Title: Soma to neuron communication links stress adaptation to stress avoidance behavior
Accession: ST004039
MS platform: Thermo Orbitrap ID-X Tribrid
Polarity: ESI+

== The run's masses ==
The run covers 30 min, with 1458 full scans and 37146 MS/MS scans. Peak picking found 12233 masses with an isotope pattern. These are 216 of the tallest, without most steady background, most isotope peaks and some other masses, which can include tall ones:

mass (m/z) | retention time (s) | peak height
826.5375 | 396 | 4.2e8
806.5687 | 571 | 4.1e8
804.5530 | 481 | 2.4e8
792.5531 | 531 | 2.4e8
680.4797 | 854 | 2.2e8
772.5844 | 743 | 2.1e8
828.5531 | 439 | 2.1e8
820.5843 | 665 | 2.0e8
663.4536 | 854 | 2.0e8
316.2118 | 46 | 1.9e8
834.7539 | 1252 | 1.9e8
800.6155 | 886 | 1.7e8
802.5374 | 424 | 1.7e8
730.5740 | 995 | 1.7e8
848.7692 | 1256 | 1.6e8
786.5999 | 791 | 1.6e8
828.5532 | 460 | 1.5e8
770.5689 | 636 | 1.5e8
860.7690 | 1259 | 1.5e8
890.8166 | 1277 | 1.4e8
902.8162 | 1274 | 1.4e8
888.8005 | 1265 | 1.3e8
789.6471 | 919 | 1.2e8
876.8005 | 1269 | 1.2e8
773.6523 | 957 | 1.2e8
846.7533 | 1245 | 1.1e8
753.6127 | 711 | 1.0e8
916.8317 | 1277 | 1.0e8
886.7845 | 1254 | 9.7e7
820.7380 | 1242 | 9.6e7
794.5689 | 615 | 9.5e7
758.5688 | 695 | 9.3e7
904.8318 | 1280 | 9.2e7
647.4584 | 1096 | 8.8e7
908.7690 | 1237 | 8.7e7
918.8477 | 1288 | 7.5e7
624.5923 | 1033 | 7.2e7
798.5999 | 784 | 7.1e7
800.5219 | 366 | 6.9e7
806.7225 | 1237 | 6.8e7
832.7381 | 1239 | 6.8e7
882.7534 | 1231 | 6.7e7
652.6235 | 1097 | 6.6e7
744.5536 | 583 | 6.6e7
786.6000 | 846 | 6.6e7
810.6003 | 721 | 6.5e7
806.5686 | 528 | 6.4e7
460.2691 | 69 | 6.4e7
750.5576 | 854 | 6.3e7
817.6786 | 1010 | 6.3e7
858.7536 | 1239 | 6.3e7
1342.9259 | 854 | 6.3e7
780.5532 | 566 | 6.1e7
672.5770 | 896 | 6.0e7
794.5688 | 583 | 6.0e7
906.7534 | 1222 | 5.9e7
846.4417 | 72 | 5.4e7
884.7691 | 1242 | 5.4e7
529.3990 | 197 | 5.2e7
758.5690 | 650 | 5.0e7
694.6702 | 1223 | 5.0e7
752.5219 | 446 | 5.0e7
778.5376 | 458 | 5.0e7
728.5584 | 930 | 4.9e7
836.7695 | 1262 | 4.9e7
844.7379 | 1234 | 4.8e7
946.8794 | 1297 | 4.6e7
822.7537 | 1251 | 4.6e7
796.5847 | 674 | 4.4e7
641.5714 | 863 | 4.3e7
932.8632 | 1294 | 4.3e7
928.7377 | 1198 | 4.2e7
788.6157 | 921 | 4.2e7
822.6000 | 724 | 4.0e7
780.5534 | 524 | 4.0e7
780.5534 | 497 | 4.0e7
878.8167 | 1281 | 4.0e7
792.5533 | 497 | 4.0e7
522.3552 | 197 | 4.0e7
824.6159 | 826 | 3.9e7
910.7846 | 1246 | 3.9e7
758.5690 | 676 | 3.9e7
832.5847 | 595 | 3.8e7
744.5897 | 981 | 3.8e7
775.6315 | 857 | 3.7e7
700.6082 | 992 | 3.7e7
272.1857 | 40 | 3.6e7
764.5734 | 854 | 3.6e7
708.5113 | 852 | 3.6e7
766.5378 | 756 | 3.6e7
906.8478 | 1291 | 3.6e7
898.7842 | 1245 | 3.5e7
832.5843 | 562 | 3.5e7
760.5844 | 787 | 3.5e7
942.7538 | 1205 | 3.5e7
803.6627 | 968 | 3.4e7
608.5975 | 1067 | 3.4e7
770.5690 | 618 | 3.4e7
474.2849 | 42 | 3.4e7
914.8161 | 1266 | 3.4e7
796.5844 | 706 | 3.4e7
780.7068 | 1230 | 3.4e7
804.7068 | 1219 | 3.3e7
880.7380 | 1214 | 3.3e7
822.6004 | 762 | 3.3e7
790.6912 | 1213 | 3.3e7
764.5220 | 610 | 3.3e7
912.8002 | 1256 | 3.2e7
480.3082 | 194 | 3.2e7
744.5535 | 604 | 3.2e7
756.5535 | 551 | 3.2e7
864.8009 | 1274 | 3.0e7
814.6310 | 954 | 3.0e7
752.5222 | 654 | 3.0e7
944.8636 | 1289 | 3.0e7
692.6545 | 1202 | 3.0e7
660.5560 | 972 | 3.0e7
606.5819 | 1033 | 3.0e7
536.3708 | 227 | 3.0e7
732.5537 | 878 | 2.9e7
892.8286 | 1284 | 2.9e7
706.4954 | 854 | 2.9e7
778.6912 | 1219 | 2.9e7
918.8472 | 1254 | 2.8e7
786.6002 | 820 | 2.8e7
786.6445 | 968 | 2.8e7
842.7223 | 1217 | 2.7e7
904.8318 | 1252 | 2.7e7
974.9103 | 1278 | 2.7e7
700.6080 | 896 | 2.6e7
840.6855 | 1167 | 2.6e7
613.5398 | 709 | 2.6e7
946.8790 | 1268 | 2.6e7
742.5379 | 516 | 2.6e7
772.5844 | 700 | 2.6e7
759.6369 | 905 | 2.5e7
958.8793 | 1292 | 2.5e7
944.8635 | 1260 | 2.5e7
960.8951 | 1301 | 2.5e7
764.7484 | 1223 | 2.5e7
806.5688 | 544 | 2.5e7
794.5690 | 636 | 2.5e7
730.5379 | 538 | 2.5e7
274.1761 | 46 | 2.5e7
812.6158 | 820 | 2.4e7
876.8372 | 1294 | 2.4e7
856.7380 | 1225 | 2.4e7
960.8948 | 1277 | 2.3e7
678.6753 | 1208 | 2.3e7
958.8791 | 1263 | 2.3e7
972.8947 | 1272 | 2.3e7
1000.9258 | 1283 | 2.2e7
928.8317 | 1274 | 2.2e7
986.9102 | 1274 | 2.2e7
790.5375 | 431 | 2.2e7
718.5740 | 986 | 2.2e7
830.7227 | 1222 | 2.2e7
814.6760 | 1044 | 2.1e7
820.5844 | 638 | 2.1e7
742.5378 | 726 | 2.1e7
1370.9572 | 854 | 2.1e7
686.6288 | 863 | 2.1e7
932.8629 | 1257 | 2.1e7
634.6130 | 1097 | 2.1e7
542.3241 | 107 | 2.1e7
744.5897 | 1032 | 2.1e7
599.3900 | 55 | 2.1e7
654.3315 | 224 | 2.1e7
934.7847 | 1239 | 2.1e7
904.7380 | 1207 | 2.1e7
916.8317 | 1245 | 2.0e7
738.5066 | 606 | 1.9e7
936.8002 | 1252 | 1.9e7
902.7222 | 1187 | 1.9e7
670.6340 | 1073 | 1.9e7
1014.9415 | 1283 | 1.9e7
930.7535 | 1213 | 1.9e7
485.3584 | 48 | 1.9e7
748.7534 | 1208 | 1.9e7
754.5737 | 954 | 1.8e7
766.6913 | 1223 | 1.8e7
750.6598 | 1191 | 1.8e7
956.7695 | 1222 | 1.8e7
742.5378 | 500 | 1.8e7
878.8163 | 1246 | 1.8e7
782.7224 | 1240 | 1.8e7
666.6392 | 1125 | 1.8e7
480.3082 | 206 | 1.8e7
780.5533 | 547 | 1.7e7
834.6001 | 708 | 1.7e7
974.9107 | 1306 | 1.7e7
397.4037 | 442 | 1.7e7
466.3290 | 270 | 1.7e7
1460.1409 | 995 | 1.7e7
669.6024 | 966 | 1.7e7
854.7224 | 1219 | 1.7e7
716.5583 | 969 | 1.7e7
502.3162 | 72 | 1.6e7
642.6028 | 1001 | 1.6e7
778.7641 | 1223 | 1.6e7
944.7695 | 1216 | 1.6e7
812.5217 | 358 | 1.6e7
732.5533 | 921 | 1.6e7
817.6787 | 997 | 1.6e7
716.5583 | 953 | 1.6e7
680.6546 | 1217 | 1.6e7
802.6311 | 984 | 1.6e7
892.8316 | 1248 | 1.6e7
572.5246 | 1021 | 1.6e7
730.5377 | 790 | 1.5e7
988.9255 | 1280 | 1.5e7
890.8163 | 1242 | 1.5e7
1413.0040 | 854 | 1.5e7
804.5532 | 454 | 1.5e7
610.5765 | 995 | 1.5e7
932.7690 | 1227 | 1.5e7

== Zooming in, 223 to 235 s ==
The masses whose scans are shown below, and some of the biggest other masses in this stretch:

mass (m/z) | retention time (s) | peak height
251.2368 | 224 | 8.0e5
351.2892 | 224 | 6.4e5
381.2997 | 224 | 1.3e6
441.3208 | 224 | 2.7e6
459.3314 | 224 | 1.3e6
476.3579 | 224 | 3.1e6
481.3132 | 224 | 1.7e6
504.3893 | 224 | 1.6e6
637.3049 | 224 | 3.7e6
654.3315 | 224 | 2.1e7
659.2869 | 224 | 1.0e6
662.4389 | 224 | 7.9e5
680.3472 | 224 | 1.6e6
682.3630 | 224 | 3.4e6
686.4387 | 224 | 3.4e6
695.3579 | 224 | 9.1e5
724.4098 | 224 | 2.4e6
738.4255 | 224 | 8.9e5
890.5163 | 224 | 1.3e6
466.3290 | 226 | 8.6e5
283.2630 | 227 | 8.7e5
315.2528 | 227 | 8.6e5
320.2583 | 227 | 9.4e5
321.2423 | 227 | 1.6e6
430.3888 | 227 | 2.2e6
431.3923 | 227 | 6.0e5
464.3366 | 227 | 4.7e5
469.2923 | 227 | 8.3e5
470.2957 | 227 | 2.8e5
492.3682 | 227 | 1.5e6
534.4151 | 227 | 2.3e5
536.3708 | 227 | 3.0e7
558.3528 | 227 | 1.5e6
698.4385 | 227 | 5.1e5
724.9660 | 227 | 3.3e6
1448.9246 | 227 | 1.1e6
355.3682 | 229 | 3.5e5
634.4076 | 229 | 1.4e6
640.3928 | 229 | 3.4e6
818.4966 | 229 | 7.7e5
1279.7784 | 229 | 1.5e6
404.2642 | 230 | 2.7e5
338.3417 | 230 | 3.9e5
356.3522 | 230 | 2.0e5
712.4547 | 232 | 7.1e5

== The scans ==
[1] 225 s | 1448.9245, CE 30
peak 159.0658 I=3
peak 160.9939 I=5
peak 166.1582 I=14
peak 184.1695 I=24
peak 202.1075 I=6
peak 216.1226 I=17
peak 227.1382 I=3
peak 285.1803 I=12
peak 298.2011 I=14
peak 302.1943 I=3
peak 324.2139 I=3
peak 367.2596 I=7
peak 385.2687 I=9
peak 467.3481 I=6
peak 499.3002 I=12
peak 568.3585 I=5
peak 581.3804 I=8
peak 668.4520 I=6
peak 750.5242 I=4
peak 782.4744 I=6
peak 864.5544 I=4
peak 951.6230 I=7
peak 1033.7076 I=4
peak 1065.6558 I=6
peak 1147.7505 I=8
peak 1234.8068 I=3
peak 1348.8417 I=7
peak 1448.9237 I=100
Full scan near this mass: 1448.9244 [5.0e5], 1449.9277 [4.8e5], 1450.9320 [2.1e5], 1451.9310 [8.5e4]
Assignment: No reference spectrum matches. No confident formula. Low-mass fragments fit 166.1582 C11H20N+, 159.0658 C8H7N4+.

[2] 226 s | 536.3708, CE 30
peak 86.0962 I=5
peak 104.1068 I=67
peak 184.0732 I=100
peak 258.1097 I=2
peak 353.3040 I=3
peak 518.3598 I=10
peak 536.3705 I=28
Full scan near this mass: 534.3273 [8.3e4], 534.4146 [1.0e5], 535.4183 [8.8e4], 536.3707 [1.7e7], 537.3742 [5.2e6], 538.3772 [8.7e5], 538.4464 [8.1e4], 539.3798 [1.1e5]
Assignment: Fragments are those of a lysophosphatidylcholine. Mass fits LPC 19:1, C27H54NO7P, as [M+H]+.
Peak formulas, by exact mass: 536.3705 C27H55NO7P+ precursor | 518.3598 C27H53NO6P+ | 184.0732 C5H15NO4P+ | 104.1068 C5H14NO+ | 86.0962 C5H12N+

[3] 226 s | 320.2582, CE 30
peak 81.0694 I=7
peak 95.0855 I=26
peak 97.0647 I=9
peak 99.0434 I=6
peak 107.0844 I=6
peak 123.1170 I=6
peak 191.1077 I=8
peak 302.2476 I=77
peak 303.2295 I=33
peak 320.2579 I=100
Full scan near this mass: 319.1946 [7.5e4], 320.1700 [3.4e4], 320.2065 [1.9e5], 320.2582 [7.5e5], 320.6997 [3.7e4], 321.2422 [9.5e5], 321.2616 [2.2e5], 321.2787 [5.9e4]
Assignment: Ion formula C20H34NO2+; adduct and structure open.
Peak formulas, by exact mass: 320.2579 C20H34NO2+ precursor | 302.2476 C20H32NO+ | 123.1170 C9H15+ | 107.0844 C8H11+ | 99.0434 C5H7O2+ | 97.0647 C6H9O+ | 95.0855 C7H11+ | 81.0694 C6H9+

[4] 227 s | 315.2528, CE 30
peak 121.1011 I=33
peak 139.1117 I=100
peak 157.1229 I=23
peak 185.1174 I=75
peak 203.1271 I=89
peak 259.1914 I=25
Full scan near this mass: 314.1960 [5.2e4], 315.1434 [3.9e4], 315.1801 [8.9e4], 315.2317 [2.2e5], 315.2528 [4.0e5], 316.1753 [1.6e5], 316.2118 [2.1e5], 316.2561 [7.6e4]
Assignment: [M+H]+, C18H34O4, CCCCOC(=O)CCCCCCCCC(=O)OCCCC, Dibutyl sebacate [level 2]. Belongs to Lipids and lipid-like molecules / Fatty Acyls.
Peak formulas, by exact mass: 203.1271 C10H19O4+ | 185.1174 C10H17O3+ | 157.1229 C9H17O2+ | 139.1117 C9H15O+ | 121.1011 C9H13+

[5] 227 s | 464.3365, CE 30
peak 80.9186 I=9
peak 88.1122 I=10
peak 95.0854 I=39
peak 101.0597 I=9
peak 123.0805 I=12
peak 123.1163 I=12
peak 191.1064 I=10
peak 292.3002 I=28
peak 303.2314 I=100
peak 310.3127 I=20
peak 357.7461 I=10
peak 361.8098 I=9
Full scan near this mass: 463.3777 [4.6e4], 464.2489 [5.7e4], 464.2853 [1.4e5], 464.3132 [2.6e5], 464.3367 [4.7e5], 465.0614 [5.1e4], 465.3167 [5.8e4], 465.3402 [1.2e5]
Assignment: Best ion formula, uncertain: C27H46NO5+. The spectrum may be mixed.
Peak formulas, by exact mass: 303.2314 C20H31O2+ | 292.3002 C20H38N+ | 191.1064 C12H15O2+ | 123.1163 C9H15+ | 123.0805 C8H11O+ | 101.0597 C5H9O2+ | 95.0854 C7H11+

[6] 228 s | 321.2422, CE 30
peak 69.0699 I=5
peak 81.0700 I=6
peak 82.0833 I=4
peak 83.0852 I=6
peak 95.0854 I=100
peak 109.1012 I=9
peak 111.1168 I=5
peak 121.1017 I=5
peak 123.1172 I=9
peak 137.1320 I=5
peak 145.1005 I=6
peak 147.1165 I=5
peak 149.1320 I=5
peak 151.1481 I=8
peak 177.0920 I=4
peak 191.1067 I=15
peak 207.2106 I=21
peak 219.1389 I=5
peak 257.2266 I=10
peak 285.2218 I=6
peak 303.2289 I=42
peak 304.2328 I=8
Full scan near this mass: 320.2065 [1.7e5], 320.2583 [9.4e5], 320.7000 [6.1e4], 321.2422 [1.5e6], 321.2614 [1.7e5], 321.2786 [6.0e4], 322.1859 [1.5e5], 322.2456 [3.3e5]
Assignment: Ion formula C20H33O3+; adduct and structure open.
Peak formulas, by exact mass: 257.2266 C19H29+ | 207.2106 C15H27+ | 191.1067 C12H15O2+ | 151.1481 C11H19+ | 149.1320 C11H17+ | 147.1165 C11H15+ | 145.1005 C11H13+ | 137.1320 C10H17+ | 123.1172 C9H15+ | 121.1017 C9H13+ | 111.1168 C8H15+ | 109.1012 C8H13+ | 95.0854 C7H11+ | 83.0852 C6H11+ | 81.0700 C6H9+ | 69.0699 C5H9+

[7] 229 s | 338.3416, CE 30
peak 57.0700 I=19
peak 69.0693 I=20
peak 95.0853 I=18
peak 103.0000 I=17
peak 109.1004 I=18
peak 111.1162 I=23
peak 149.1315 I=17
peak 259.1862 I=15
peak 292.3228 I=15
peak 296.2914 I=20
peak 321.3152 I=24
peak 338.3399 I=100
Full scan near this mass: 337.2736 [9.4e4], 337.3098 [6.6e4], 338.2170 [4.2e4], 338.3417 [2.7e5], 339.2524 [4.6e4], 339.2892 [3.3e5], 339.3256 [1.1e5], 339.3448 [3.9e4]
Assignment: Ion formula C22H44NO+; adduct and structure open.
Peak formulas, by exact mass: 338.3399 C22H44NO+ precursor | 321.3152 C22H41O+ | 149.1315 C11H17+ | 111.1162 C8H15+ | 109.1004 C8H13+ | 95.0853 C7H11+ | 69.0693 C5H9+ | 57.0700 C4H9+

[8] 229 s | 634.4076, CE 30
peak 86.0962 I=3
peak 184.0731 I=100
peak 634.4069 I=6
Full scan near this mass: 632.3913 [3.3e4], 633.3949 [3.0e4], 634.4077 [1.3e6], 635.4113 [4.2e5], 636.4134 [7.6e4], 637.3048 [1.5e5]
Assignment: Likely the lipid PS 26:0 (C32H62NO10P, [M+H-H2O]+).
Peak formulas, by exact mass: 634.4069 C32H61NO9P+ precursor | 184.0731 C5H15NO4P+

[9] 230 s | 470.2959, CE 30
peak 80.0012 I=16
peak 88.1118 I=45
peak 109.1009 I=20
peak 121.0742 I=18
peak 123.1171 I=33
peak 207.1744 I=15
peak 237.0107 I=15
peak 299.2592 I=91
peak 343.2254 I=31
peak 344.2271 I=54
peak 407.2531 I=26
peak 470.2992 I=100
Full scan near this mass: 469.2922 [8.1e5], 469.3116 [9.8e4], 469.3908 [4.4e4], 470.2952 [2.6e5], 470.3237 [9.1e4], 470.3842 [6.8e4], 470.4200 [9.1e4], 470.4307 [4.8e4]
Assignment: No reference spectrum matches. No confident formula. Low-mass fragments fit 109.1009 C8H13+, 88.1118 C5H14N+. The spectrum may be mixed.

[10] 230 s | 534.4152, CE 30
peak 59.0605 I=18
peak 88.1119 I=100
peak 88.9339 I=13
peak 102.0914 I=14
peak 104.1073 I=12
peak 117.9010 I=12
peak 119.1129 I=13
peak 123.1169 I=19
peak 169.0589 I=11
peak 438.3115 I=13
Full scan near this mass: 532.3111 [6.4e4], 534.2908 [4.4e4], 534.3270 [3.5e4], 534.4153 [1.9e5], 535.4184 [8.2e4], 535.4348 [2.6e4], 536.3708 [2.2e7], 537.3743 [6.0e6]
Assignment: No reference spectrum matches. No confident formula. Low-mass fragments fit 123.1169 C9H15+, 102.0914 C5H12NO+, 88.1119 C5H14N+, 59.0605 C2H7N2+.

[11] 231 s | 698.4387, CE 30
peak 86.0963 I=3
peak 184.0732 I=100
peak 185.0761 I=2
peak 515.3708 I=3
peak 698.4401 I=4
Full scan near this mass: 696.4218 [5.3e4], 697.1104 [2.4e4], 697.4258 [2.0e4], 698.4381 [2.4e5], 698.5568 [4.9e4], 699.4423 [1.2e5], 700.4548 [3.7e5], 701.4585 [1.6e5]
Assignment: Best ion formula, uncertain: C35H66NNaO9P+. Another ion of the same compound would help confirm this.

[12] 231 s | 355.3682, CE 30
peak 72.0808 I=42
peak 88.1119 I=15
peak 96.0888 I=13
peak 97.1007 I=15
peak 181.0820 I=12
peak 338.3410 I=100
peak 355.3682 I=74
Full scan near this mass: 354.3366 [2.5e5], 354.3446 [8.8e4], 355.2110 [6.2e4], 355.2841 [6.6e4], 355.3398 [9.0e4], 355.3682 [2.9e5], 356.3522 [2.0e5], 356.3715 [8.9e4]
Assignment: Ion C22H47N2O+, likely [M+H]+ of C22H46N2O; structure open. The spectrum may be mixed.
Peak formulas, by exact mass: 355.3682 C22H47N2O+ precursor | 338.3410 C22H44NO+ | 97.1007 C7H13+ | 88.1119 C5H14N+ | 72.0808 C4H10N+

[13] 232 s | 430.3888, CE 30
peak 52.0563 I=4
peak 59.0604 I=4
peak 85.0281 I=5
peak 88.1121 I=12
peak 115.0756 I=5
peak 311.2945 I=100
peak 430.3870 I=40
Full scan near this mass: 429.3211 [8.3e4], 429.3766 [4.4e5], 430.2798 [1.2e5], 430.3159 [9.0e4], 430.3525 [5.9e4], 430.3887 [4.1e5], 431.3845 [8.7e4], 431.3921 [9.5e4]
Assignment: Best ion formula, uncertain: C25H52NO4+.
Peak formulas, by exact mass: 430.3870 C25H52NO4+ precursor | 311.2945 C20H39O2+ | 115.0756 C6H11O2+ | 88.1121 C5H14N+ | 85.0281 C4H5O2+

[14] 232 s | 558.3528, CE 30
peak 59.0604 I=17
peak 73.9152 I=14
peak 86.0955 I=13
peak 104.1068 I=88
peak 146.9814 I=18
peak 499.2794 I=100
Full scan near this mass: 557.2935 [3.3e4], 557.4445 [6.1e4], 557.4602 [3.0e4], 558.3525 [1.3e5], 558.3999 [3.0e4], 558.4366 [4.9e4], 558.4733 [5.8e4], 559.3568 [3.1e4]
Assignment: Comes out with scan 2, and together they fit one molecule, C27H54NO7P, as [M+H]+ there and [M+Na]+ here. A weak lead: LPC 19:1, C27H54NO7P, [M+Na]+. The spectrum may be mixed.
Peak formulas, by exact mass: 499.2794 C24H45NaO7P+ | 146.9814 C2H5NaO4P+ | 104.1068 C5H14NO+ | 86.0955 C5H12N+

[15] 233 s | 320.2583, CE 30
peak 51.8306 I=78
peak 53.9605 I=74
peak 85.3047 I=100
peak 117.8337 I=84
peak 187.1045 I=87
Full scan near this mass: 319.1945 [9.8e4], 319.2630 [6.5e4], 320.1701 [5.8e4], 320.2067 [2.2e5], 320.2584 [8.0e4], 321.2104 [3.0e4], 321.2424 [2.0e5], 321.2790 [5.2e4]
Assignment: Ion formula C20H34NO2+; adduct and structure open. A better scan would help confirm this. Much of the strong signal is not assigned to this ion. The spectrum may be mixed.

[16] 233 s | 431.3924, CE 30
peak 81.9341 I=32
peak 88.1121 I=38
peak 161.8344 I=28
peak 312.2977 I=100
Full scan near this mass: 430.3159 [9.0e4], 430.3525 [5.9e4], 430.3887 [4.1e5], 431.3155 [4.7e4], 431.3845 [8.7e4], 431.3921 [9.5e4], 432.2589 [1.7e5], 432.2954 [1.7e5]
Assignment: Best ion formula, uncertain: C25H52NO4+. What was isolated is the M+1 isotope of that ion. The spectrum may be mixed.

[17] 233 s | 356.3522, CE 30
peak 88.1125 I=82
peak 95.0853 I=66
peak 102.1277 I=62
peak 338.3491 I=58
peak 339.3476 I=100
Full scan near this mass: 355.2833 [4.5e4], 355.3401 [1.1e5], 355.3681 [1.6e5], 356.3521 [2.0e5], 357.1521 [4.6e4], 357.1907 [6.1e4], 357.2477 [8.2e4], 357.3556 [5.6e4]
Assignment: Ion formula C22H46NO2+; adduct and structure open. The spectrum may be mixed.
Peak formulas, by exact mass: 102.1277 C6H16N+ | 95.0853 C7H11+ | 88.1125 C5H14N+

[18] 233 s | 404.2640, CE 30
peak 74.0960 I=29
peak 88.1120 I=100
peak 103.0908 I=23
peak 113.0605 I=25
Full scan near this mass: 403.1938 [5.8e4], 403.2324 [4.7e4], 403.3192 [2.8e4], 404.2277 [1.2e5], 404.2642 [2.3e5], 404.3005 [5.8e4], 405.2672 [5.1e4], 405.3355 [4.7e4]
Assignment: Best ion formula, uncertain: C20H38NO7+. A better scan would help confirm this.
Peak formulas, by exact mass: 113.0605 C6H9O2+ | 88.1120 C5H14N+ | 74.0960 C4H12N+

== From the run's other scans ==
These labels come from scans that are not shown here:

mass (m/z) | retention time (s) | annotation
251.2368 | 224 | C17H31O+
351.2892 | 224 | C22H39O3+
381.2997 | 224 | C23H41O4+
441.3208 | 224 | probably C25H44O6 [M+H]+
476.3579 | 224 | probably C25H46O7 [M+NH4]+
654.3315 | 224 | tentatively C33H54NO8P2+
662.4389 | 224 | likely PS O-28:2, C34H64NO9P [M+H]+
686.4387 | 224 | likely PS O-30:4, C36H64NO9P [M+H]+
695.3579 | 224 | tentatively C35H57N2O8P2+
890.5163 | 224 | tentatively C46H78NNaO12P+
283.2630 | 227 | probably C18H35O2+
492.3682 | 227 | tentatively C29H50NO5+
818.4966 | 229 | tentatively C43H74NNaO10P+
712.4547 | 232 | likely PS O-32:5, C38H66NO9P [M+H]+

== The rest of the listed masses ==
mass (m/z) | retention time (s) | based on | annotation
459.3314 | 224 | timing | probably [M+H]+ of the molecule that gives 476.3579 (C25H46O7)
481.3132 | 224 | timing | probably [M+Na]+ of the molecule that gives 476.3579 (C25H46O7)
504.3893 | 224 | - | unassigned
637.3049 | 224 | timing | probably [M+H]+ of the molecule that gives 654.3315 (tentatively C33H50O8P2)
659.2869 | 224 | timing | probably [M+Na]+ of the molecule that gives 654.3315 (tentatively C33H50O8P2)
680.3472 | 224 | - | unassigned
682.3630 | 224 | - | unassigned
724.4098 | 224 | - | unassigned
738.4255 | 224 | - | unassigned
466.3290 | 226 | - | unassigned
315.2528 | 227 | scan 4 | putatively Dibutyl sebacate, C18H34O4 [M+H]+, usually a lab contaminant
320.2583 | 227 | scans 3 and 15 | C20H34NO2+
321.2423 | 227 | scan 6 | C20H33O3+
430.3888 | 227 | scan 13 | tentatively C25H52NO4+
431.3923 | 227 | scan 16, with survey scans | probably an isotope peak of 430.3888
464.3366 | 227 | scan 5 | tentatively C27H46NO5+ (the spectrum may be mixed)
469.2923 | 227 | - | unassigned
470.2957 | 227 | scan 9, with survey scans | probably an isotope peak of 469.2923
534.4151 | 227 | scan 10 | unassigned
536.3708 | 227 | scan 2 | LPC 19:1, C27H54NO7P [M+H]+
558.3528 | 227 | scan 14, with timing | probably [M+Na]+ of the molecule that gives 536.3708 (LPC 19:1)
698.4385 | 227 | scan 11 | tentatively C35H66NNaO9P+
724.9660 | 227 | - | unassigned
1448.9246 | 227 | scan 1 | unassigned
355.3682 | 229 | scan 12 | probably C22H46N2O [M+H]+ (the spectrum may be mixed)
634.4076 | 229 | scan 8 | likely PS 26:0, C32H62NO10P [M+H-H2O]+
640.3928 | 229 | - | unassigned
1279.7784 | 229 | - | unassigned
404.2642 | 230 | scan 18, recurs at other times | tentatively C20H38NO7+ (perhaps background, or a peak's tail)
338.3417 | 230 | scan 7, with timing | probably [M+H-NH3]+ of the molecule that gives 355.3682 (C22H46N2O)
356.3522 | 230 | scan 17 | C22H46NO2+ (the spectrum may be mixed)

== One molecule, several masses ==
- At 224 s, 3 masses probably come from one molecule, C25H46O7: 476.3579 [M+NH4]+, 459.3314 [M+H]+ and 481.3132 [M+Na]+.
- At 224 s, 3 masses probably come from one molecule, C33H50O8P2: 654.3315 [M+NH4]+, 637.3049 [M+H]+ and 659.2869 [M+Na]+.
- At 227 s, 2 masses probably come from one molecule, LPC 19:1 (C27H54NO7P): 536.3708 [M+H]+ and 558.3528 [M+Na]+.
- At 229 s, 2 masses probably come from one molecule, C22H46N2O: 355.3682 [M+H]+ and 338.3417 [M+H-NH3]+.